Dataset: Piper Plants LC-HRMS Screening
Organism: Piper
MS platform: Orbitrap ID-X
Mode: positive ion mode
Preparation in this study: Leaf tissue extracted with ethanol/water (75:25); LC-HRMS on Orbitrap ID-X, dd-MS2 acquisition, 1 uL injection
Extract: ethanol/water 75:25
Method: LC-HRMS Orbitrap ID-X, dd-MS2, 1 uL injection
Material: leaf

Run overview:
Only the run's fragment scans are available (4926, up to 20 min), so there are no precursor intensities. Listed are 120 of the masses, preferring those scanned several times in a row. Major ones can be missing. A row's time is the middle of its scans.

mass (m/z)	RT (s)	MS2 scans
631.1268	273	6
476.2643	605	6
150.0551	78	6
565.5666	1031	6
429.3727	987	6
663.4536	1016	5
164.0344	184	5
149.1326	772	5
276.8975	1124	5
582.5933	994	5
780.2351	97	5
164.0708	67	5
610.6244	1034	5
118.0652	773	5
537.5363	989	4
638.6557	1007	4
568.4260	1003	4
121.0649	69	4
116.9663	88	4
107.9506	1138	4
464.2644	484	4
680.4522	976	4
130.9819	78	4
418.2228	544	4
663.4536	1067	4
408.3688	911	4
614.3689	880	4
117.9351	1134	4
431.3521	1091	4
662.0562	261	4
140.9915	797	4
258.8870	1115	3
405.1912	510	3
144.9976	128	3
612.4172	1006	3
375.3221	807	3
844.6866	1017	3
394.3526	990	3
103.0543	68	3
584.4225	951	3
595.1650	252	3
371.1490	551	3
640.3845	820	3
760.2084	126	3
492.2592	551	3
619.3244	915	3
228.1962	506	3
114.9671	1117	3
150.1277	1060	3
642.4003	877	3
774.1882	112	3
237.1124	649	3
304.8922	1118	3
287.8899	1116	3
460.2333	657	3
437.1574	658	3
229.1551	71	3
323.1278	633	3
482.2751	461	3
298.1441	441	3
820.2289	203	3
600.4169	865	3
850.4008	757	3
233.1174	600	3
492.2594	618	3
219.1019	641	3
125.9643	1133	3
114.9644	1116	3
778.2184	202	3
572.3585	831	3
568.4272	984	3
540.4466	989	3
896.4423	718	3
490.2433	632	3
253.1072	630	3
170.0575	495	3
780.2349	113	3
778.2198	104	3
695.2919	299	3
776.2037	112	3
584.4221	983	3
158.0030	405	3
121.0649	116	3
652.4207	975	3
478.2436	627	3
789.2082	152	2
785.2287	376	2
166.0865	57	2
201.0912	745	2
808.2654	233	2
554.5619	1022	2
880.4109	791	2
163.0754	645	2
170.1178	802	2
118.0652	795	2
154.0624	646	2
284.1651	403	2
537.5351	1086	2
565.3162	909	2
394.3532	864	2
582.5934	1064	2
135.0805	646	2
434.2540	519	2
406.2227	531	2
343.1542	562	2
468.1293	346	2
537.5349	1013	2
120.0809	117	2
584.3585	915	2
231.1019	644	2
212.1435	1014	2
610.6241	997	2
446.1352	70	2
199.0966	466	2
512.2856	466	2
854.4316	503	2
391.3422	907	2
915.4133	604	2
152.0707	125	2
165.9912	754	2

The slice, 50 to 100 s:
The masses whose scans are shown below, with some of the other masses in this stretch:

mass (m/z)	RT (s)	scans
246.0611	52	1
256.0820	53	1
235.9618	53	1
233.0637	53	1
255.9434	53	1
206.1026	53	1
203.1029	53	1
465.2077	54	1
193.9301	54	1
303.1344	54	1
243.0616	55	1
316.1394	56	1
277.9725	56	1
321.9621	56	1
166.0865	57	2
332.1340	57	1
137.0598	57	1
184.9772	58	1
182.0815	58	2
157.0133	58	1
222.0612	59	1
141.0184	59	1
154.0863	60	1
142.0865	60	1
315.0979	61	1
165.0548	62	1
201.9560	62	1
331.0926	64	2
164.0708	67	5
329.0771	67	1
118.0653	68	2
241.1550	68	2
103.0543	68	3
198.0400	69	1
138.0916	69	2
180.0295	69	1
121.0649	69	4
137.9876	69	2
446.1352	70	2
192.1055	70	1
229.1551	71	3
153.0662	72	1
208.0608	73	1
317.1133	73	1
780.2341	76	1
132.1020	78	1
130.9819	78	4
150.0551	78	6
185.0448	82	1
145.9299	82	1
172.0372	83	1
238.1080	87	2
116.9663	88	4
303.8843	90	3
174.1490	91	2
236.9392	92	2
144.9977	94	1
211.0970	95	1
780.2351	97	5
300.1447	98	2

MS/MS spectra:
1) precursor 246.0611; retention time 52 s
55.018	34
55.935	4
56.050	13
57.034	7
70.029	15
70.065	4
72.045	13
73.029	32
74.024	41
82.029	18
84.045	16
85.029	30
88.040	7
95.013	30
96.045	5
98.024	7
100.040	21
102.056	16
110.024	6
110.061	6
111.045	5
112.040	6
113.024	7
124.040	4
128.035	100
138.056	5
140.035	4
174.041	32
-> Composition C9H12NO7+; not identified further. Estimated probability 0.96. Likely class: Carboxylic acids and derivatives.
Fragment ions:
m/z 55.018 C3H3O+
m/z 56.050 C3H6N+
m/z 57.034 C3H5O+
m/z 70.029 C3H4NO+
m/z 72.045 C3H6NO+
m/z 73.029 C3H5O2+
m/z 74.024 C2H4NO2+
m/z 82.029 C4H4NO+
m/z 84.045 C4H6NO+
m/z 85.029 C4H5O2+
m/z 88.040 C3H6NO2+
m/z 95.013 C5H3O2+
m/z 96.045 C5H6NO+
m/z 98.024 C4H4NO2+
m/z 100.040 C4H6NO2+
m/z 102.056 C4H8NO2+
m/z 110.024 C5H4NO2+
m/z 110.061 C6H8NO+
m/z 111.045 C6H7O2+
m/z 112.040 C5H6NO2+
m/z 113.024 C5H5O3+
m/z 128.035 C5H6NO3+
m/z 140.035 C6H6NO3+

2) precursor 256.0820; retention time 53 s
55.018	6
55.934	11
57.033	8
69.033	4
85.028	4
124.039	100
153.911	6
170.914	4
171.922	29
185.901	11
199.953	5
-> C11H14NO6+; most likely C11H13NO6 as [M+H]+. No structure assigned. Estimated probability 0.98.
Fragment ions:
m/z 55.018 C3H3O+
m/z 57.033 C3H5O+
m/z 69.033 C4H5O+
m/z 85.028 C4H5O2+
m/z 124.039 C6H6NO2+
Possible structures for C11H13NO6 [M+H]+ (probability):
ribosylnicotinic acid, O=C([O-])c1ccc[n+](C2OC(CO)C(O)C2O)c1, p=0.47
O=C([O-])c1ccc[n+](C2OCC(O)C(O)C2O)c1, p=0.10
O=C(OC1OC(CO)C(O)C1O)c1cccnc1, p=0.08
none of these, p=0.35

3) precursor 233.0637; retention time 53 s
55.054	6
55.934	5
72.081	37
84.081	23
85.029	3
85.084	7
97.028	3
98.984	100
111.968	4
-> By mass alone: 55.054 C4H7+. No confident formula. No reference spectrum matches.

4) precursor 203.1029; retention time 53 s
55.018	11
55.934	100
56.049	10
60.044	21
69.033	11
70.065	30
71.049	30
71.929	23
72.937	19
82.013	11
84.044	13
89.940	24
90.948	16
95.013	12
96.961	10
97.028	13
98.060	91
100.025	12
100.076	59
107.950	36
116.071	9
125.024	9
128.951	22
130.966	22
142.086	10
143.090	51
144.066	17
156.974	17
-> Composition C8H15N2O4+; not identified further. This ion alone may not settle the call. Much of the strong signal is not assigned to this ion.

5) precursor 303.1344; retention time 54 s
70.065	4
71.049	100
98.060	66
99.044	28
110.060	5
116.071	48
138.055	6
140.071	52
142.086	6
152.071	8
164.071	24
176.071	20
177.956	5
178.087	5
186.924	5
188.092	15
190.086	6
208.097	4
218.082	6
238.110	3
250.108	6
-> C16H19N2O4+; most likely C16H18N2O4 as [M+H]+. No structure assigned. Estimated probability 0.92.
Fragment ions:
m/z 70.065 C4H8N+
m/z 71.049 C4H7O+
m/z 98.060 C5H8NO+
m/z 99.044 C5H7O2+
m/z 110.060 C6H8NO+
m/z 116.071 C5H10NO2+
m/z 138.055 C7H8NO2+
m/z 140.071 C7H10NO2+
m/z 142.086 C7H12NO2+
m/z 152.071 C8H10NO2+
m/z 164.071 C9H10NO2+
m/z 176.071 C10H10NO2+
m/z 178.087 C10H12NO2+
m/z 188.092 C8H14NO4+
m/z 190.086 C11H12NO2+
m/z 218.082 C12H12NO3+ (C4H7NO lost)
m/z 250.108 C13H16NO4+ (C3H3N lost)
Possible structures for C16H18N2O4 [M+H]+ (probability):
Cc1ncc(CO)c(C2NCCc3cc(O)c(O)cc32)c1O, p=0.24
N=C(CCc1noc2c1C(=O)CCC2)C1=C(O)CCCC1=O, p=0.05
Cc1cc(O)c(C2NCCc3cc(O)c(O)cc32)c(=O)n1C (in silico), p=0.03
none of these, p=0.68

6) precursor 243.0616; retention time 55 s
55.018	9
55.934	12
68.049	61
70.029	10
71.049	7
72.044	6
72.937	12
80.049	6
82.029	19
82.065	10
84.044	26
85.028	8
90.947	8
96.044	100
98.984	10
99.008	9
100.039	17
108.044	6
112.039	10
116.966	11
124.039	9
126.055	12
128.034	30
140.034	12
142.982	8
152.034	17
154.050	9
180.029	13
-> Tentative composition C9H11N2O6+. Estimated probability 0.83.
Fragment ions:
m/z 55.018 C3H3O+
m/z 68.049 C4H6N+
m/z 70.029 C3H4NO+
m/z 71.049 C4H7O+
m/z 72.044 C3H6NO+
m/z 80.049 C5H6N+
m/z 82.029 C4H4NO+
m/z 82.065 C5H8N+
m/z 84.044 C4H6NO+
m/z 85.028 C4H5O2+
m/z 96.044 C5H6NO+
m/z 99.008 C4H3O3+
m/z 100.039 C4H6NO2+
m/z 108.044 C6H6NO+
m/z 112.039 C5H6NO2+
m/z 124.039 C6H6NO2+
m/z 126.055 C6H8NO2+
m/z 128.034 C5H6NO3+
m/z 140.034 C6H6NO3+
m/z 152.034 C7H6NO3+ (C2H5NO3 lost)
m/z 154.050 C7H8NO3+ (C2H3NO3 lost)
m/z 180.029 C8H6NO4+ (CH5NO2 lost)

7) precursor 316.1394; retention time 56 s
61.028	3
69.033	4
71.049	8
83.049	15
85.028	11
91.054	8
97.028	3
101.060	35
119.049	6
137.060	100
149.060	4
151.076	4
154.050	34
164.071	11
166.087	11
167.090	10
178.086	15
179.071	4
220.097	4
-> Composition C14H22NO7+; not identified further. Estimated probability 1.00.
Fragment ions:
m/z 71.049 C4H7O+
m/z 83.049 C5H7O+
m/z 85.028 C4H5O2+
m/z 91.054 C7H7+
m/z 101.060 C5H9O2+
m/z 119.049 C8H7O+
m/z 137.060 C8H9O2+
m/z 149.060 C9H9O2+
m/z 154.050 C7H8NO3+
m/z 164.071 C9H10NO2+
m/z 166.087 C9H12NO2+
m/z 178.086 C10H12NO2+

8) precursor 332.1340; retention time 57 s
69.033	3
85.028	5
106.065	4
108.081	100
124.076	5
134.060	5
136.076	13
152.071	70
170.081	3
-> Composition C14H22NO8+; not identified further. Estimated probability 1.00.
Fragment ions:
m/z 85.028 C4H5O2+
m/z 108.081 C7H10N+
m/z 124.076 C7H10NO+
m/z 134.060 C8H8NO+
m/z 136.076 C8H10NO+
m/z 152.071 C8H10NO2+

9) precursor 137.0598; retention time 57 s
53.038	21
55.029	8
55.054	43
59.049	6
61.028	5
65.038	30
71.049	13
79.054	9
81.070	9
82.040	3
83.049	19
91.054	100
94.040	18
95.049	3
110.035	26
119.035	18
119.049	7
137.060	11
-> Composition C8H9O2+; not identified further. May be an in-source fragment. Estimated probability 1.00.
Fragment ions:
m/z 53.038 C4H5+ (C4H4O2 lost)
m/z 55.054 C4H7+ (C4H2O2 lost)
m/z 61.028 C2H5O2+ (C6H4 lost)
m/z 65.038 C5H5+ (C3H4O2 lost)
m/z 71.049 C4H7O+ (C4H2O lost)
m/z 79.054 C6H7+ (C2H2O2 lost)
m/z 81.070 C6H9+ (C2O2 lost)
m/z 83.049 C5H7O+ (C3H2O lost)
m/z 91.054 C7H7+ (CH2O2 lost)
m/z 119.049 C8H7O+ (H2O lost)
m/z 137.060 C8H9O2+ (precursor)

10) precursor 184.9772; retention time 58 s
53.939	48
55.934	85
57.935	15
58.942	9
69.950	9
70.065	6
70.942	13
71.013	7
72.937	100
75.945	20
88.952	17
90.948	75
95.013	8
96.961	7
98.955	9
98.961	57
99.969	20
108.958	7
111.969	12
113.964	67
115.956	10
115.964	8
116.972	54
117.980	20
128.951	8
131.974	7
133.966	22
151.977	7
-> Likely inorganic or metal-containing ion. Estimated probability 0.80.

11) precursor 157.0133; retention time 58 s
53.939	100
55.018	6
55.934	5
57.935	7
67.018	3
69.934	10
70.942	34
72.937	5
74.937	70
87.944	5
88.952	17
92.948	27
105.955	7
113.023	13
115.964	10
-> C6H5O5+; most likely C6H4O5 as [M+H]+. No structure assigned. Much of the strong signal is not assigned to this ion.

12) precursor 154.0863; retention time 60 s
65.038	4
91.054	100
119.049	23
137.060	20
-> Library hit: Dopamine; C8H11NO2; [M+H]+; NCCc1ccc(O)c(O)c1.
Fragment ions:
m/z 65.038 C5H5+ (C3H7NO2 lost)
m/z 91.054 C7H7+ benzyl/tropylium
m/z 119.049 C8H7O+ (H2O + NH3 lost)
m/z 137.060 C8H9O2+ (NH3 lost)

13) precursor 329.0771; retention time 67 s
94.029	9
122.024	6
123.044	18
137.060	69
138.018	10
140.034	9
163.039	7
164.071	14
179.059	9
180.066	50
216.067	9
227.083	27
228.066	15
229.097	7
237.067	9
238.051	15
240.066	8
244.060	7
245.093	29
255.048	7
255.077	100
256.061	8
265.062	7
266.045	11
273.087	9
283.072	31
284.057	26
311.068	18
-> C16H13N2O6+; most likely C16H12N2O6 as [M+H]+. No structure assigned. Estimated probability 0.82.
Fragment ions:
m/z 94.029 C5H4NO+
m/z 122.024 C6H4NO2+
m/z 123.044 C7H7O2+
m/z 137.060 C8H9O2+
m/z 138.018 C6H4NO3+
m/z 140.034 C6H6NO3+
m/z 163.039 C9H7O3+
m/z 228.066 C13H10NO3+
m/z 229.097 C13H13N2O2+ (C3O4 lost)
m/z 238.051 C14H8NO3+ (C2H5NO3 lost)
m/z 244.060 C13H10NO4+ (C3H3NO2 lost)
m/z 255.077 C14H11N2O3+ (C2H2O3 lost)
m/z 266.045 C15H8NO4+ (CH5NO2 lost)
m/z 273.087 C14H13N2O4+ (C2O2 lost)

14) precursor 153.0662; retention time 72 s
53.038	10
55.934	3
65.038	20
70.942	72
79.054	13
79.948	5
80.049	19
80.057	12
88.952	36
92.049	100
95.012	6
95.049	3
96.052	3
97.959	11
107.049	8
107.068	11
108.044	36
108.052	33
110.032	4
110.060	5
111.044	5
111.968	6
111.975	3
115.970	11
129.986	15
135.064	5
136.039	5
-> C7H9N2O2+; most likely C7H8N2O2 as [M+H]+. No structure assigned.

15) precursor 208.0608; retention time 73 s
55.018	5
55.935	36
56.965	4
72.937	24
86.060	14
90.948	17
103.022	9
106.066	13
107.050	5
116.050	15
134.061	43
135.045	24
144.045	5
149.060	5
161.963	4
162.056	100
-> Composition C10H10NO4+; not identified further.

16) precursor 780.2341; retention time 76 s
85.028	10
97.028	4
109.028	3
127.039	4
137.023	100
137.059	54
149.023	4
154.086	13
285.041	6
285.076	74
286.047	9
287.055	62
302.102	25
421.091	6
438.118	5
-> By mass alone: 154.086 C8H12NO2+, 85.028 C4H5O2+. No confident formula. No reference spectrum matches.

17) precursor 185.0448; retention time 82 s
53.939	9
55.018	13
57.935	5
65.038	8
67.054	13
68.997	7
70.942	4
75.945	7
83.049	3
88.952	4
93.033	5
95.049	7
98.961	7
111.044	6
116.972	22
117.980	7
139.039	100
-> C8H9O5+; most likely C8H8O5 as [M+H]+. No structure assigned. Estimated probability 0.98.
Fragment ions:
m/z 55.018 C3H3O+
m/z 65.038 C5H5+
m/z 67.054 C5H7+
m/z 68.997 C3HO2+
m/z 93.033 C6H5O+ (C2H4O4 lost)
m/z 95.049 C6H7O+ (C2H2O4 lost)
m/z 111.044 C6H7O2+ (C2H2O3 lost)
m/z 139.039 C7H7O3+ (CH2O2 lost)

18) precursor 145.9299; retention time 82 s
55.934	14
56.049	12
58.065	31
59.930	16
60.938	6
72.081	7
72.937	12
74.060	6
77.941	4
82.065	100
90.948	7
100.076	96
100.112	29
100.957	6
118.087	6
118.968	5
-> Likely inorganic or metal-containing ion. Estimated probability 0.80.

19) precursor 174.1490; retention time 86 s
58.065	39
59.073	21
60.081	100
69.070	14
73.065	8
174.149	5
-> Composition C9H20NO2+; not identified further. Estimated probability 1.00. Likely class: Carboxylic acids and derivatives.
Fragment ions:
m/z 58.065 C3H8N+
m/z 60.081 C3H10N+
m/z 69.070 C5H9+
m/z 73.065 C4H9O+
m/z 174.149 C9H20NO2+ (precursor)

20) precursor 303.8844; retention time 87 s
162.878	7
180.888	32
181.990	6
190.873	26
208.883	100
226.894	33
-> Likely inorganic or metal-containing ion. Estimated probability 0.80.

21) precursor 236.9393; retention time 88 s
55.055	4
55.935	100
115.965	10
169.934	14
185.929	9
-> Likely inorganic or metal-containing ion. Estimated probability 0.65.

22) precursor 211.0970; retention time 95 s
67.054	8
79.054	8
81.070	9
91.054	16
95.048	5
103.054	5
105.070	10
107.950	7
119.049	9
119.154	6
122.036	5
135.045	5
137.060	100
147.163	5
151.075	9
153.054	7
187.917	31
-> C11H15O4+; most likely C11H14O4 as [M+H]+. No structure assigned. Estimated probability 0.82.
Fragment ions:
m/z 67.054 C5H7+
m/z 79.054 C6H7+
m/z 81.070 C6H9+
m/z 91.054 C7H7+
m/z 95.048 C6H7O+
m/z 103.054 C8H7+
m/z 105.070 C8H9+
m/z 119.049 C8H7O+ (C3H8O3 lost)
m/z 137.060 C8H9O2+ (C3H6O2 lost)
m/z 151.075 C9H11O2+ (C2H4O2 lost)
m/z 153.054 C8H9O3+ (C3H6O lost)
Possible structures for C11H14O4 [M+H]+ (probability):
COC(=O)CCc1ccc(O)c(OC)c1, p=0.29
none of these, p=0.71

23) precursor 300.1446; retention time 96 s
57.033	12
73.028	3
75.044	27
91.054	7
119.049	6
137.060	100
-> Composition C14H22NO6+; not identified further. Estimated probability 1.00.
Fragment ions:
m/z 57.033 C3H5O+
m/z 75.044 C3H7O2+
m/z 91.054 C7H7+
m/z 119.049 C8H7O+
m/z 137.060 C8H9O2+

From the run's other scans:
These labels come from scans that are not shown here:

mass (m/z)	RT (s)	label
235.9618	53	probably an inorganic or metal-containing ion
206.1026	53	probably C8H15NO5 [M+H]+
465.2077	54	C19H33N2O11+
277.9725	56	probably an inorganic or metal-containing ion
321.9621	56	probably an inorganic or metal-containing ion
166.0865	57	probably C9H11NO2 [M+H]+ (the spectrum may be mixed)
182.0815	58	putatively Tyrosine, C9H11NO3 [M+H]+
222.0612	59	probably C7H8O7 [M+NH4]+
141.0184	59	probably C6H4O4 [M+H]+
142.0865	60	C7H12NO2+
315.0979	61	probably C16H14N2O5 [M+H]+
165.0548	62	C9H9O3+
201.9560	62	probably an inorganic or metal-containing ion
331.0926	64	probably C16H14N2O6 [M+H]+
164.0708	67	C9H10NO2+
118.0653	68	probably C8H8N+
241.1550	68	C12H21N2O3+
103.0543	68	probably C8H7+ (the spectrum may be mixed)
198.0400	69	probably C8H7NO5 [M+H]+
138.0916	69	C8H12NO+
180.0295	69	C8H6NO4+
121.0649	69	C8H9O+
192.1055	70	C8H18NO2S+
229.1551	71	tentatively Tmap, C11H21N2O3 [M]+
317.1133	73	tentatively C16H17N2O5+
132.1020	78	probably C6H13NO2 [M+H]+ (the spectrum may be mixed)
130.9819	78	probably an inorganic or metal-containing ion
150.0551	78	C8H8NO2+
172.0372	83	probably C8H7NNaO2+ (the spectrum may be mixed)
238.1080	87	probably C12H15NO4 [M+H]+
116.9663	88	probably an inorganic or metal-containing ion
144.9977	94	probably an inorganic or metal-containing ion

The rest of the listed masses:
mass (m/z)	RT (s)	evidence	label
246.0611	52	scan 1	C9H12NO7+
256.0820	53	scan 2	probably C11H13NO6 [M+H]+
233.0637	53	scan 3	unknown
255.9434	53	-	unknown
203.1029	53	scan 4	probably C8H15N2O4+ (the spectrum may be mixed)
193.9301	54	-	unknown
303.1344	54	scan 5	probably C16H18N2O4 [M+H]+
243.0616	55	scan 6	tentatively C9H11N2O6+
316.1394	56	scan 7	C14H22NO7+
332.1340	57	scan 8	C14H22NO8+
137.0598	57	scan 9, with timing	probably [M+H-NH3]+ of the molecule that gives 154.0863 (putatively Dopamine)
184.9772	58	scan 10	probably an inorganic or metal-containing ion
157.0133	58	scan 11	probably C6H4O5 [M+H]+ (the spectrum may be mixed)
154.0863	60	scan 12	putatively Dopamine, C8H11NO2 [M+H]+
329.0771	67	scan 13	probably C16H12N2O6 [M+H]+
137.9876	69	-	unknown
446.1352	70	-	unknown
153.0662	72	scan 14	probably C7H8N2O2 [M+H]+
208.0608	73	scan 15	probably C10H10NO4+
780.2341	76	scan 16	unknown
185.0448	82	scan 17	probably C8H8O5 [M+H]+
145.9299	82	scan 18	probably an inorganic or metal-containing ion
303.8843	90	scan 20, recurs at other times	probably an inorganic or metal-containing ion (perhaps background, or a peak's tail)
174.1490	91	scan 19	C9H20NO2+
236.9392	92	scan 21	probably an inorganic or metal-containing ion
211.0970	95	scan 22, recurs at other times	probably C11H14O4 [M+H]+ (perhaps background, or a peak's tail)
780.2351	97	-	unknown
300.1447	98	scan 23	C14H22NO6+

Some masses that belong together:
- At 60 s, 2 masses probably come from one molecule, putatively Dopamine (C8H11NO2): 154.0863 [M+H]+ and 137.0598 [M+H-NH3]+.